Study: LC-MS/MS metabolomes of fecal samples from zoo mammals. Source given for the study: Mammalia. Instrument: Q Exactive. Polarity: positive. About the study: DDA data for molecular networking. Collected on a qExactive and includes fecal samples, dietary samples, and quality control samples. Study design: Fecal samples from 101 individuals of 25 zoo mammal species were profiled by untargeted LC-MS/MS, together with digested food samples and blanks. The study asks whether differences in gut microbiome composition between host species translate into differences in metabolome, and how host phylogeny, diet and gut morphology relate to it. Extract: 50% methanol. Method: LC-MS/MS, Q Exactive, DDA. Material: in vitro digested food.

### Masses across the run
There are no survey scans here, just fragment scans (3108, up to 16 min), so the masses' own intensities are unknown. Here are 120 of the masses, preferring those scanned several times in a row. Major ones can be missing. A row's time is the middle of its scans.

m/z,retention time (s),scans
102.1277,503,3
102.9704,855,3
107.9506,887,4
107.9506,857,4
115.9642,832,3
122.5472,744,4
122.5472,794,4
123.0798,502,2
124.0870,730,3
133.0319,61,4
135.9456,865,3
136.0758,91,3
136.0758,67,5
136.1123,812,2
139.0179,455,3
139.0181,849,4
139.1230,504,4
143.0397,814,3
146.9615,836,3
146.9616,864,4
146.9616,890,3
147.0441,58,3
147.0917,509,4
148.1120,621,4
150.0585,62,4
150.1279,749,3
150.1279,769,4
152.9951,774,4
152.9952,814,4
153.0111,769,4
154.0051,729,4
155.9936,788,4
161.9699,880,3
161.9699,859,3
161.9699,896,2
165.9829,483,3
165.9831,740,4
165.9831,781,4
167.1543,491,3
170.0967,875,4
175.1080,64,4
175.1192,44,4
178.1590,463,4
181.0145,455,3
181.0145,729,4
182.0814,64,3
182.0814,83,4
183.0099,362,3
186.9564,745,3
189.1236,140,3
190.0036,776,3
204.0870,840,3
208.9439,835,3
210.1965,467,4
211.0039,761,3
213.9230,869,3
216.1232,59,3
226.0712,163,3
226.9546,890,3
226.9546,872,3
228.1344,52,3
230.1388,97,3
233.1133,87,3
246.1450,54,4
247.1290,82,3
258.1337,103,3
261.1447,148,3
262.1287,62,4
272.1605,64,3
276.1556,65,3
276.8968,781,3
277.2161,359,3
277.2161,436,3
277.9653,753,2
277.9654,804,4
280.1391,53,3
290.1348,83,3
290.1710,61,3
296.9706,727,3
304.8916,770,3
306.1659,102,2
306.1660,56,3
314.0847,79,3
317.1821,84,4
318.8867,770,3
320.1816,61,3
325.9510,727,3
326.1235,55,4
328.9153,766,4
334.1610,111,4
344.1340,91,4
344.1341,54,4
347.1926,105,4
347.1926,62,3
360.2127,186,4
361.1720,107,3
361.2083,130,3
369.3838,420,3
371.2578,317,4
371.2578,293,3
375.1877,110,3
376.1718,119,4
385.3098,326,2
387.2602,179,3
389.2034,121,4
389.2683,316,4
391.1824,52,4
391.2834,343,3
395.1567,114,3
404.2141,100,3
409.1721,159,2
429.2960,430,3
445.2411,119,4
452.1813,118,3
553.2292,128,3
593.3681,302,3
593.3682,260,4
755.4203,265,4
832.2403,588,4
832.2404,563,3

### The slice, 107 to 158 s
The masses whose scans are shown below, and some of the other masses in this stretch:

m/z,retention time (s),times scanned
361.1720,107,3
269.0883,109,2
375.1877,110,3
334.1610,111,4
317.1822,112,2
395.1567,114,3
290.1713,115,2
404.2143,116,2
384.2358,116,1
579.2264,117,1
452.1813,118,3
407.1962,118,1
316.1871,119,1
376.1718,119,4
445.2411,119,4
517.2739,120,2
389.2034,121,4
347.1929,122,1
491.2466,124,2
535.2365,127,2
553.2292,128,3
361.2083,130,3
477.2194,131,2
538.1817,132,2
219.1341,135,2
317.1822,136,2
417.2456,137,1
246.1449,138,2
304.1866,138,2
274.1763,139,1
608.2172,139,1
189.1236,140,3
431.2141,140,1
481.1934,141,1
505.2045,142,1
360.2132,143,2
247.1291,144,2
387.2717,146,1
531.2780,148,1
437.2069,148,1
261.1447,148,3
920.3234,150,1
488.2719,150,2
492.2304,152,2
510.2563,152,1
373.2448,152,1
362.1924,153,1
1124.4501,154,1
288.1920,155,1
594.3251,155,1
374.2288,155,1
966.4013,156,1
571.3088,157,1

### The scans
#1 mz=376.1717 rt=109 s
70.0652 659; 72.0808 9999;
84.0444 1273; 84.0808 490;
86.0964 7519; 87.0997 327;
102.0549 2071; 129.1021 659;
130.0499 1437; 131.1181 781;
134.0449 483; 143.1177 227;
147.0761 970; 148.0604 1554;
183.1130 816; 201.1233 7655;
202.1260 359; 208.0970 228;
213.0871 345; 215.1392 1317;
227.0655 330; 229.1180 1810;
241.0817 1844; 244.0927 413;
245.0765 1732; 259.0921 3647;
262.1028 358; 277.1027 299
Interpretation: Likely formula C15H25N3O8 ([M+H]+, ion C15H26N3O8+).
Annotated peaks: m/z 259.0921 C10H15N2O6+ (C5H11NO2 lost) | m/z 245.0765 C9H13N2O6+ (C6H13NO2 lost) | m/z 244.0927 C9H14N3O5+ (C6H12O3 lost) | m/z 241.0817 C10H13N2O5+ (C5H13NO3 lost) | m/z 229.1180 C10H17N2O4+ (C5H9NO4 lost) | m/z 215.1392 C10H19N2O3+ (C5H7NO5 lost) | m/z 201.1233 C9H17N2O3+ (C6H9NO5 lost) | m/z 183.1130 C9H15N2O2+ (C6H11NO6 lost) | m/z 148.0604 C5H10NO4+ | m/z 147.0761 C5H11N2O3+ | m/z 134.0449 C4H8NO4+ | m/z 131.1181 C6H15N2O+ | m/z 130.0499 C5H8NO3+ | m/z 129.1021 C6H13N2O+ | m/z 102.0549 C4H8NO2+ | m/z 86.0964 C5H12N+ | m/z 84.0808 C5H10N+ | m/z 84.0444 C4H6NO+ | m/z 72.0808 C4H10N+ | m/z 70.0652 C4H8N+

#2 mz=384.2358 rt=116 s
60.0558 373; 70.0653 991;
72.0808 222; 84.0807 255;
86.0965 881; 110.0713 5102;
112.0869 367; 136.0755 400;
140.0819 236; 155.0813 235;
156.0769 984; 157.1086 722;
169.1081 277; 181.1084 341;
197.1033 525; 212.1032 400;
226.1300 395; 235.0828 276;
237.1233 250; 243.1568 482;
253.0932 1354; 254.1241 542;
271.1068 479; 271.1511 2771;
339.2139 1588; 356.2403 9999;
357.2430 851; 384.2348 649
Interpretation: Neutral losses: CO to 356.2403, CH3NO to 339.2139. Fragments with one fitting formula: 157.1086 C6H13N4O+, 156.0769 C6H10N3O2+, 110.0713 C5H8N3+, 86.0965 C5H12N+, 70.0653 C4H8N+. No confident formula. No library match.

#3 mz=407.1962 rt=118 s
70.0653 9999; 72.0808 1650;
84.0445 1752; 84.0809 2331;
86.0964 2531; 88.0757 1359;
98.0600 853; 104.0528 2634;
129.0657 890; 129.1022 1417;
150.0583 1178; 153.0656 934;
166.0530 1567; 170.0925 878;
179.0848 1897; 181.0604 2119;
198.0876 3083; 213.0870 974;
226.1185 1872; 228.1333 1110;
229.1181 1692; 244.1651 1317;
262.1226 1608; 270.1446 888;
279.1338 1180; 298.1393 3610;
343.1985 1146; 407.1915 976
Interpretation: Fragments with one fitting formula: 170.0925 C7H12N3O2+, 153.0656 C7H9N2O2+, 129.1022 C6H13N2O+, 129.0657 C5H9N2O2+, 98.0600 C5H8NO+, 88.0757 C4H10NO+, 86.0964 C5H12N+, 84.0809 C5H10N+, 84.0445 C4H6NO+, 72.0808 C4H10N+, 70.0653 C4H8N+. Formula candidates: C16H31N4O6S+ 0.19. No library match.

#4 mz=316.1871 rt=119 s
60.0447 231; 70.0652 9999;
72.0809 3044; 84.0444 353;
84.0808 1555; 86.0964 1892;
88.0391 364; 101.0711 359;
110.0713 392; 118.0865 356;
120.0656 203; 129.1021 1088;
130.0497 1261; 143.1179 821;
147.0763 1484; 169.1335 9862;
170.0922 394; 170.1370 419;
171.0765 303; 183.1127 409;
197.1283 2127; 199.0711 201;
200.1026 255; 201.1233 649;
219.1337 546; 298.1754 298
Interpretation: Likely Pro-Val-Thr, CC(C)C(NC(=O)C1CCCN1)C(=O)NC(C(=O)O)C(C)O or a close isomer (C14H25N3O5, [M+H]+).
Annotated peaks: m/z 219.1337 C9H19N2O4+ (C5H7NO lost) | m/z 201.1233 C9H17N2O3+ (C5H9NO2 lost) | m/z 197.1283 C10H17N2O2+ (C4H9NO3 lost) | m/z 183.1127 C9H15N2O2+ (C5H11NO3 lost) | m/z 169.1335 C9H17N2O+ (C5H9NO4 lost) | m/z 147.0763 C5H11N2O3+ (C9H15NO2 lost) | m/z 143.1179 C7H15N2O+ (C7H11NO4 lost) | m/z 130.0497 C5H8NO3+ (C9H18N2O2 lost) | m/z 129.1021 C6H13N2O+ (C8H13NO4 lost) | m/z 86.0964 C5H12N+ | m/z 84.0808 C5H10N+ | m/z 72.0809 C4H10N+ | m/z 70.0652 C4H8N+

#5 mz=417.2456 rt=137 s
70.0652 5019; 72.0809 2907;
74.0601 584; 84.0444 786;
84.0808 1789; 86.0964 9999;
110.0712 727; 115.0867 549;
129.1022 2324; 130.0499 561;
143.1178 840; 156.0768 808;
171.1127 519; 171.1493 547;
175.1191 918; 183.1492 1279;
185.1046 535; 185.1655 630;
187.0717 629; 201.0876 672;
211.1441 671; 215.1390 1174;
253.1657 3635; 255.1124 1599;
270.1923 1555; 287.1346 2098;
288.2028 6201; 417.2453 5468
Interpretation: [M+H]+ of C17H32N6O6; a weak lead is Ile-Arg-Glu, CCC(C)C(N)C(=O)NC(CCCN=C(N)N)C(=O)NC(CCC(=O)O)C(=O)O or something close to it. Class: Polypeptides.
Annotated peaks: m/z 417.2453 C17H33N6O6+ precursor | m/z 288.2028 C12H26N5O3+ (C5H7NO3 lost) | m/z 287.1346 C11H19N4O5+ (C6H14N2O lost) | m/z 270.1923 C12H24N5O2+ (C5H9NO4 lost) | m/z 255.1124 C15H15N2O2+ | m/z 253.1657 C12H21N4O2+ (C5H12N2O4 lost) | m/z 215.1390 C10H19N2O3+ | m/z 211.1441 C11H19N2O2+ | m/z 187.0717 C7H11N2O4+ | m/z 185.1655 C10H21N2O+ | m/z 183.1492 C10H19N2O+ | m/z 175.1191 C6H15N4O2+ | m/z 171.1493 C9H19N2O+ | m/z 171.1127 C8H15N2O2+ | m/z 156.0768 C6H10N3O2+ | m/z 143.1178 C7H15N2O+ | m/z 130.0499 C5H8NO3+ | m/z 129.1022 C6H13N2O+ | m/z 115.0867 C5H11N2O+ | m/z 110.0712 C5H8N3+ | m/z 86.0964 C5H12N+ | m/z 84.0808 C5H10N+ | m/z 84.0444 C4H6NO+ | m/z 74.0601 C3H8NO+ | m/z 72.0809 C4H10N+ | m/z 70.0652 C4H8N+

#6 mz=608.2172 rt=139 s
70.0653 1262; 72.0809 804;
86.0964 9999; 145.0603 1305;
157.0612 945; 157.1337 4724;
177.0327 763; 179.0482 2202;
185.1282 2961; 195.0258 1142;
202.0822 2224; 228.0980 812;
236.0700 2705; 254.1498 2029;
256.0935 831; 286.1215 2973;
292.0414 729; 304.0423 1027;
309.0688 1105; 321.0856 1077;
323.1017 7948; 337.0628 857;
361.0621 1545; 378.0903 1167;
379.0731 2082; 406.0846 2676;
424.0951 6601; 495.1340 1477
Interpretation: Likely formula C22H37N7O9S2 ([M+H]+, ion C22H38N7O9S2+).
Annotated peaks: m/z 424.0951 C13H22N5O7S2+ (C9H16N2O2 lost) | m/z 406.0846 C13H20N5O6S2+ | m/z 379.0731 C12H19N4O6S2+ | m/z 378.0903 C12H20N5O5S2+ | m/z 361.0621 C11H21O9S2+ | m/z 286.1215 C12H20N3O3S+ | m/z 254.1498 C12H20N3O3+ | m/z 228.0980 C9H14N3O4+ | m/z 202.0822 C7H12N3O4+ | m/z 185.1282 C9H17N2O2+ | m/z 157.1337 C8H17N2O+ | m/z 157.0612 C6H9N2O3+ | m/z 145.0603 C5H9N2O3+ | m/z 86.0964 C5H12N+ | m/z 72.0809 C4H10N+ | m/z 70.0653 C4H8N+

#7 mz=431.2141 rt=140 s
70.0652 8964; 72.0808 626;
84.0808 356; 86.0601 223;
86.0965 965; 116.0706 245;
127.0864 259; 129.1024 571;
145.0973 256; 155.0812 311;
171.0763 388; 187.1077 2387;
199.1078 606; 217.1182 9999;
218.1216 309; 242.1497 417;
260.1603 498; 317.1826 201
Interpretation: Likely formula C18H30N4O8 ([M+H]+, ion C18H31N4O8+).
Annotated peaks: m/z 260.1603 C11H22N3O4+ (C7H9NO4 lost) | m/z 242.1497 C11H20N3O3+ (C7H11NO5 lost) | m/z 217.1182 C9H17N2O4+ | m/z 199.1078 C9H15N2O3+ | m/z 187.1077 C8H15N2O3+ | m/z 129.1024 C6H13N2O+ | m/z 86.0965 C5H12N+ | m/z 72.0808 C4H10N+ | m/z 70.0652 C4H8N+

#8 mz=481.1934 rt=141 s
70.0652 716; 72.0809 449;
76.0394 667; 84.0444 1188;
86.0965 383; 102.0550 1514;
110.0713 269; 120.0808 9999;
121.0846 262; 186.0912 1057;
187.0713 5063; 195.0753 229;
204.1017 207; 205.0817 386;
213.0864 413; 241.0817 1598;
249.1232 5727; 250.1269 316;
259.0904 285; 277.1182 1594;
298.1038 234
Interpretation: Likely formula C21H28N4O9 ([M+H]+, ion C21H29N4O9+).
Chance of each structure for C21H28N4O9 [M+H]+: 20% NC(Cc1ccccc1)C(=O)NC(CCC(=O)O)C(=O)NC(CCC(=O)O)C(=O)NCC(=O)O (in silico) | 80% something else
Annotated peaks: m/z 277.1182 C14H17N2O4+ | m/z 249.1232 C13H17N2O3+ | m/z 241.0817 C10H13N2O5+ | m/z 213.0864 C9H13N2O4+ | m/z 187.0713 C7H11N2O4+ | m/z 186.0912 C12H12NO+ | m/z 120.0808 C8H10N+ | m/z 102.0550 C4H8NO2+ | m/z 84.0444 C4H6NO+ | m/z 76.0394 C2H6NO2+ | m/z 72.0809 C4H10N+ | m/z 70.0652 C4H8N+

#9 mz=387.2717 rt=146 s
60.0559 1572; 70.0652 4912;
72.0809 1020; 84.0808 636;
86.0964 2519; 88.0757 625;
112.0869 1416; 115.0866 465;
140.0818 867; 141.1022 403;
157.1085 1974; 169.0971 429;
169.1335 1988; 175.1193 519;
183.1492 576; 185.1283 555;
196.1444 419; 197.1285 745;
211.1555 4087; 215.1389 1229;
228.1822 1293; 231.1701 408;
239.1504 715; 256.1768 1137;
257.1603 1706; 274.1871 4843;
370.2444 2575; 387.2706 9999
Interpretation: Likely formula C17H34N6O4 ([M+H]+, ion C17H35N6O4+). Class: Polypeptides.
Chance of each structure for C17H34N6O4 [M+H]+: 17% Arg-Val-Ile, CCC(C)C(NC(=O)C(NC(=O)C(N)CCCN=C(N)N)C(C)C)C(=O)O | 9% Arg-Val-Leu, CC(C)CC(NC(=O)C(NC(=O)C(N)CCCN=C(N)N)C(C)C)C(=O)O | 74% something else
Annotated peaks: m/z 387.2706 C17H35N6O4+ precursor | m/z 370.2444 C17H32N5O4+ (NH3 lost) | m/z 274.1871 C11H24N5O3+ (C6H11NO lost) | m/z 257.1603 C11H21N4O3+ (C6H14N2O lost) | m/z 256.1768 C11H22N5O2+ (C6H13NO2 lost) | m/z 239.1504 C11H19N4O2+ (C6H16N2O2 lost) | m/z 231.1701 C11H23N2O3+ (C6H12N4O lost) | m/z 228.1822 C10H22N5O+ (C7H13NO3 lost) | m/z 215.1389 C10H19N2O3+ (C7H16N4O lost) | m/z 211.1555 C10H19N4O+ (C7H16N2O3 lost) | m/z 197.1285 C10H17N2O2+ (C7H18N4O2 lost) | m/z 196.1444 C10H18N3O+ (C7H17N3O3 lost) | m/z 185.1283 C9H17N2O2+ | m/z 183.1492 C10H19N2O+ | m/z 175.1193 C6H15N4O2+ | m/z 169.1335 C9H17N2O+ | m/z 169.0971 C8H13N2O2+ | m/z 157.1085 C6H13N4O+ | m/z 141.1022 C7H13N2O+ | m/z 140.0818 C6H10N3O+ | m/z 115.0866 C5H11N2O+ | m/z 112.0869 C5H10N3+ | m/z 88.0757 C4H10NO+ | m/z 86.0964 C5H12N+ | m/z 84.0808 C5H10N+ | m/z 72.0809 C4H10N+ | m/z 70.0652 C4H8N+

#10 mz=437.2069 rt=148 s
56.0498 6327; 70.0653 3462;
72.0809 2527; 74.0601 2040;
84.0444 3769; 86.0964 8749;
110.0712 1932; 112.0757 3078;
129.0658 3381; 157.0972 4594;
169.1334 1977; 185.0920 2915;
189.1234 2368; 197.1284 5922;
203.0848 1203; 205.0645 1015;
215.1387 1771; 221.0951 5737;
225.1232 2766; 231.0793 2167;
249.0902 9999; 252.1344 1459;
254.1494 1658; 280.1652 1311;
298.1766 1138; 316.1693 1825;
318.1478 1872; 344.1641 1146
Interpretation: Fragments with one fitting formula: 169.1334 C9H17N2O+, 157.0972 C7H13N2O2+, 129.0658 C5H9N2O2+, 112.0757 C6H10NO+, 110.0712 C5H8N3+, 86.0964 C5H12N+, 84.0444 C4H6NO+, 74.0601 C3H8NO+, 72.0809 C4H10N+, 70.0653 C4H8N+, 56.0498 C3H6N+. Formula candidates: C17H33N4O7S+ 0.12. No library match.

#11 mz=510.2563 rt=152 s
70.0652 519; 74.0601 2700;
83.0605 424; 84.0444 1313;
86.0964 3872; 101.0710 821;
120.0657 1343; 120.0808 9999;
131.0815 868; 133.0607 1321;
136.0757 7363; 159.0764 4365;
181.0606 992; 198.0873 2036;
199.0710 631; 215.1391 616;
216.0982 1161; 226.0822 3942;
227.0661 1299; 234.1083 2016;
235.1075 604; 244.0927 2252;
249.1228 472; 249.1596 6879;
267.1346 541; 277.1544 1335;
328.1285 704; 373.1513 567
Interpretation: Tentative composition C23H36N5O8+. Class: Polypeptides.
Annotated peaks: m/z 277.1544 C15H21N2O3+ | m/z 267.1346 C13H19N2O4+ | m/z 249.1596 C14H21N2O2+ | m/z 249.1228 C13H17N2O3+ | m/z 244.0927 C9H14N3O5+ | m/z 235.1075 C12H15N2O3+ | m/z 234.1083 C8H16N3O5+ | m/z 227.0661 C9H11N2O5+ | m/z 226.0822 C9H12N3O4+ | m/z 216.0982 C8H14N3O4+ | m/z 215.1391 C10H19N2O3+ | m/z 199.0710 C8H11N2O4+ | m/z 198.0873 C8H12N3O3+ | m/z 181.0606 C8H9N2O3+ | m/z 159.0764 C6H11N2O3+ | m/z 136.0757 C8H10NO+ | m/z 133.0607 C4H9N2O3+ | m/z 131.0815 C5H11N2O2+ | m/z 120.0808 C8H10N+ | m/z 120.0657 C4H10NO3+ | m/z 101.0710 C4H9N2O+ | m/z 86.0964 C5H12N+ | m/z 84.0444 C4H6NO+ | m/z 83.0605 C4H7N2+ | m/z 74.0601 C3H8NO+ | m/z 70.0652 C4H8N+

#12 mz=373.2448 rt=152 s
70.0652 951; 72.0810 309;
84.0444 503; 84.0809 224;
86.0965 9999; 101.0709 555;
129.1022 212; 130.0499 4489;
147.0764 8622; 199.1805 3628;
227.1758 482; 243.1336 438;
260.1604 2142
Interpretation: Likely formula C17H32N4O5 ([M+H]+, ion C17H33N4O5+). Class: Polypeptides.
Chance of each structure for C17H32N4O5 [M+H]+: 12% Leu-Leu-Gln, CC(C)CC(N)C(=O)NC(CC(C)C)C(=O)NC(CCC(N)=O)C(=O)O | 9% Ile-Ile-Gln, CCC(C)C(N)C(=O)NC(C(=O)NC(CCC(N)=O)C(=O)O)C(C)CC | 8% Leu-Ile-Gln, CCC(C)C(NC(=O)C(N)CC(C)C)C(=O)NC(CCC(N)=O)C(=O)O | 7% Ile-Leu-Gln, CCC(C)C(N)C(=O)NC(CC(C)C)C(=O)NC(CCC(N)=O)C(=O)O | 64% something else
Annotated peaks: m/z 260.1604 C11H22N3O4+ (C6H11NO lost) | m/z 243.1336 C11H19N2O4+ (C6H14N2O lost) | m/z 227.1758 C12H23N2O2+ (C5H10N2O3 lost) | m/z 199.1805 C11H23N2O+ (C6H10N2O4 lost) | m/z 147.0764 C5H11N2O3+ | m/z 130.0499 C5H8NO3+ | m/z 101.0709 C4H9N2O+ | m/z 86.0965 C5H12N+ | m/z 84.0444 C4H6NO+ | m/z 70.0652 C4H8N+

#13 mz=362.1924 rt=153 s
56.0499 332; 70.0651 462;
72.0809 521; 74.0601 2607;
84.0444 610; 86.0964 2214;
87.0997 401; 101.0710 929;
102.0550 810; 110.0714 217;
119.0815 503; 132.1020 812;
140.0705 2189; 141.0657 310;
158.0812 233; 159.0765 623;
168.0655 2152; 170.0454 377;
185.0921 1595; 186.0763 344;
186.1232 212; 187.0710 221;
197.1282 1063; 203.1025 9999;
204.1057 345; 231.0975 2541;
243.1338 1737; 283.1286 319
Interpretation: Likely formula C15H27N3O7 ([M+H]+, ion C15H28N3O7+). Class: Polypeptides.
Chance of each structure for C15H27N3O7 [M+H]+: 25% Thr-Glu-Leu, CC(C)CC(NC(=O)C(CCC(=O)O)NC(=O)C(N)C(C)O)C(=O)O | 9% Thr-Glu-Ile, CCC(C)C(NC(=O)C(CCC(=O)O)NC(=O)C(N)C(C)O)C(=O)O | 66% something else
Annotated peaks: m/z 243.1338 C11H19N2O4+ (C4H9NO3 lost) | m/z 231.0975 C9H15N2O5+ (C6H13NO2 lost) | m/z 203.1025 C8H15N2O4+ (C7H13NO3 lost) | m/z 197.1282 C10H17N2O2+ (C5H11NO5 lost) | m/z 185.0921 C8H13N2O3+ (C7H15NO4 lost) | m/z 168.0655 C8H10NO3+ (C7H18N2O4 lost) | m/z 159.0765 C6H11N2O3+ | m/z 140.0705 C7H10NO2+ | m/z 132.1020 C6H14NO2+ | m/z 119.0815 C4H11N2O2+ | m/z 102.0550 C4H8NO2+ | m/z 101.0710 C4H9N2O+ | m/z 86.0964 C5H12N+ | m/z 84.0444 C4H6NO+ | m/z 74.0601 C3H8NO+ | m/z 72.0809 C4H10N+ | m/z 70.0651 C4H8N+

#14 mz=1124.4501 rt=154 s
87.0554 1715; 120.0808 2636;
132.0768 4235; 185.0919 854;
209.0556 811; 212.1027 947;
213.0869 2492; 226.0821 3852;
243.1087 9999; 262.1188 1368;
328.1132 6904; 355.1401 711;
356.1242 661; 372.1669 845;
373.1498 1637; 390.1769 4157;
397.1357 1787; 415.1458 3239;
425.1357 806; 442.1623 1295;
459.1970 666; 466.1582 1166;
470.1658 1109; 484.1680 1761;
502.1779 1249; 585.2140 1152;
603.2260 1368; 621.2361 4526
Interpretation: Likely formula C25H35N3O9S ([2M+NH4]+, ion C50H74N7O18S2+). This ion alone may not settle the call.
Annotated peaks: m/z 262.1188 C13H16N3O3+ | m/z 243.1087 C9H15N4O4+ | m/z 226.0821 C9H12N3O4+ | m/z 213.0869 C9H13N2O4+ | m/z 212.1027 C9H14N3O3+ | m/z 209.0556 C9H9N2O4+ | m/z 185.0919 C8H13N2O3+ | m/z 132.0768 C4H10N3O2+ | m/z 120.0808 C8H10N+ | m/z 87.0554 C3H7N2O+

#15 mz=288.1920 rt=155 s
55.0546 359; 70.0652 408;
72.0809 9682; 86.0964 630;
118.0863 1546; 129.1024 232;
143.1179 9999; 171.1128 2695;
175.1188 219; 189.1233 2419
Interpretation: [M+H]+ of C13H25N3O4; a weak lead is Val-Ala-Val, CC(NC(=O)C(N)C(C)C)C(=O)NC(C(=O)O)C(C)C or something close to it. Class: Polypeptides.
Annotated peaks: m/z 189.1233 C8H17N2O3+ (C5H9NO lost) | m/z 171.1128 C8H15N2O2+ (C5H11NO2 lost) | m/z 143.1179 C7H15N2O+ (C6H11NO3 lost) | m/z 118.0863 C5H12NO2+ (C8H14N2O2 lost) | m/z 86.0964 C5H12N+ | m/z 72.0809 C4H10N+ | m/z 70.0652 C4H8N+

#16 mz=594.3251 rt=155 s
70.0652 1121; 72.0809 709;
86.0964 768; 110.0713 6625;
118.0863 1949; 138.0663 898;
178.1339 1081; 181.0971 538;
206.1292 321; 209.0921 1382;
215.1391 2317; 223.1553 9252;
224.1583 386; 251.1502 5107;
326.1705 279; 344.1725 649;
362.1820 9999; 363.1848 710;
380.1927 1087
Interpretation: Fragments with one fitting formula: 138.0663 C6H8N3O+, 118.0863 C5H12NO2+, 110.0713 C5H8N3+, 86.0964 C5H12N+, 72.0809 C4H10N+, 70.0652 C4H8N+. No confident formula. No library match.

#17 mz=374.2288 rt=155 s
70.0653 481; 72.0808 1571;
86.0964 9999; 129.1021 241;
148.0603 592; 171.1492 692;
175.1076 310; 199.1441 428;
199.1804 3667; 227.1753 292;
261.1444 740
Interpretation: [M+H]+ of C17H31N3O6; a weak lead is Ile-Ile-Glu, CCC(C)C(N)C(=O)NC(C(=O)NC(CCC(=O)O)C(=O)O)C(C)CC or something close to it.
Chance of each structure for C17H31N3O6 [M+H]+: 16% Ile-Ile-Glu, CCC(C)C(N)C(=O)NC(C(=O)NC(CCC(=O)O)C(=O)O)C(C)CC | 10% Leu-Leu-Glu, CC(C)CC(N)C(=O)NC(CC(C)C)C(=O)NC(CCC(=O)O)C(=O)O | 7% Ile-Leu-Glu, CCC(C)C(N)C(=O)NC(CC(C)C)C(=O)NC(CCC(=O)O)C(=O)O | 5% Leu-Ile-Glu, CCC(C)C(NC(=O)C(N)CC(C)C)C(=O)NC(CCC(=O)O)C(=O)O | 62% something else
Annotated peaks: m/z 261.1444 C11H21N2O5+ (C6H11NO lost) | m/z 199.1804 C11H23N2O+ (C6H9NO5 lost) | m/z 199.1441 C10H19N2O2+ (C7H13NO4 lost) | m/z 171.1492 C9H19N2O+ | m/z 148.0603 C5H10NO4+ | m/z 86.0964 C5H12N+ | m/z 72.0808 C4H10N+ | m/z 70.0653 C4H8N+

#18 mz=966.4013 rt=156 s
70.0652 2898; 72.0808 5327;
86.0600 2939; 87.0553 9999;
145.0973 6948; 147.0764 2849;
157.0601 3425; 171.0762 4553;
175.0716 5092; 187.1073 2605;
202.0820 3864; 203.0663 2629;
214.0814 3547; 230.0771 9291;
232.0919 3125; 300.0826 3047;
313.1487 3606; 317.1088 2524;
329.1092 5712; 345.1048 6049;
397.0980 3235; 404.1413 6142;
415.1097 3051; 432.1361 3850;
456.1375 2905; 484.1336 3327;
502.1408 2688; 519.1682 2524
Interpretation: Fragments with one fitting formula: 171.0762 C7H11N2O3+, 147.0764 C5H11N2O3+, 145.0973 C6H13N2O2+, 87.0553 C3H7N2O+, 86.0600 C4H8NO+, 72.0808 C4H10N+, 70.0652 C4H8N+. No confident formula. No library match.

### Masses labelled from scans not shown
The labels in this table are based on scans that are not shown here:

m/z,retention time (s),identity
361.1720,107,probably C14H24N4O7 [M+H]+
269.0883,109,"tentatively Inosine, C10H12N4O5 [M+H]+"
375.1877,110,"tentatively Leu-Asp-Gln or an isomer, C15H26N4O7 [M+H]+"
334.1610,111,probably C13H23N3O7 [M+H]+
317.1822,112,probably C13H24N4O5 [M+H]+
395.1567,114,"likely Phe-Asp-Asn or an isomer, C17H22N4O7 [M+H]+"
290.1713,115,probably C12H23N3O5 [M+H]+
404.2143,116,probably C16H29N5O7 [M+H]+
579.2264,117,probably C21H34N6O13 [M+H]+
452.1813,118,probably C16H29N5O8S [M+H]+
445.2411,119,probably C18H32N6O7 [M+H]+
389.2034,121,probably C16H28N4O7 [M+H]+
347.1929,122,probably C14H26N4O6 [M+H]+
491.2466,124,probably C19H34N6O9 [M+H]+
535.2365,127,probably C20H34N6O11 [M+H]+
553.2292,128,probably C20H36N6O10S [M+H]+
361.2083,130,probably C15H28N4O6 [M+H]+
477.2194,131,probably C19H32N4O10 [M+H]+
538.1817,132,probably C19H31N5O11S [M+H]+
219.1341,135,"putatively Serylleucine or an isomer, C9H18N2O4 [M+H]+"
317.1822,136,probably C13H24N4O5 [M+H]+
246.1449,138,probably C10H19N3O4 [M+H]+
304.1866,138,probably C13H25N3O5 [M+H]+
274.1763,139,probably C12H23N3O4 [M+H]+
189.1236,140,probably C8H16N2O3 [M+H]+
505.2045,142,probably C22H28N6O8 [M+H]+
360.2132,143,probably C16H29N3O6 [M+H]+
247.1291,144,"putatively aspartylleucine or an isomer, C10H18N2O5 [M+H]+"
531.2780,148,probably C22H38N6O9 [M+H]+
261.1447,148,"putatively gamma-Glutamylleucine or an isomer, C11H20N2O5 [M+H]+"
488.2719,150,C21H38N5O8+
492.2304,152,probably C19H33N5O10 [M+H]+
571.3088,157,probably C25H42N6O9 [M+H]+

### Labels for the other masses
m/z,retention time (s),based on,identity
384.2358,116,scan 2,unlabelled
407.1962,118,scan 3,unlabelled
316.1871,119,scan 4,"likely Pro-Val-Thr or an isomer, C14H25N3O5 [M+H]+"
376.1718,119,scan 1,probably C15H25N3O8 [M+H]+
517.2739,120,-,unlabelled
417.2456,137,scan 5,"tentatively Ile-Arg-Glu or an isomer, C17H32N6O6 [M+H]+"
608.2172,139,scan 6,probably C22H37N7O9S2 [M+H]+
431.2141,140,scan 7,probably C18H30N4O8 [M+H]+
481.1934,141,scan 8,probably C21H28N4O9 [M+H]+
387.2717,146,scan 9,probably C17H34N6O4 [M+H]+
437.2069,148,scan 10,unlabelled
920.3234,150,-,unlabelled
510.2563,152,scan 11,tentatively C23H36N5O8+
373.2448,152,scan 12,probably C17H32N4O5 [M+H]+
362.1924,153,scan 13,probably C15H27N3O7 [M+H]+
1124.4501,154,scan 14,probably C25H35N3O9S [2M+NH4]+
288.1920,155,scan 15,"tentatively Val-Ala-Val or an isomer, C13H25N3O4 [M+H]+"
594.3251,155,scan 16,unlabelled
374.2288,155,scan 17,"tentatively Ile-Ile-Glu or an isomer, C17H31N3O6 [M+H]+"
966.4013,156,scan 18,unlabelled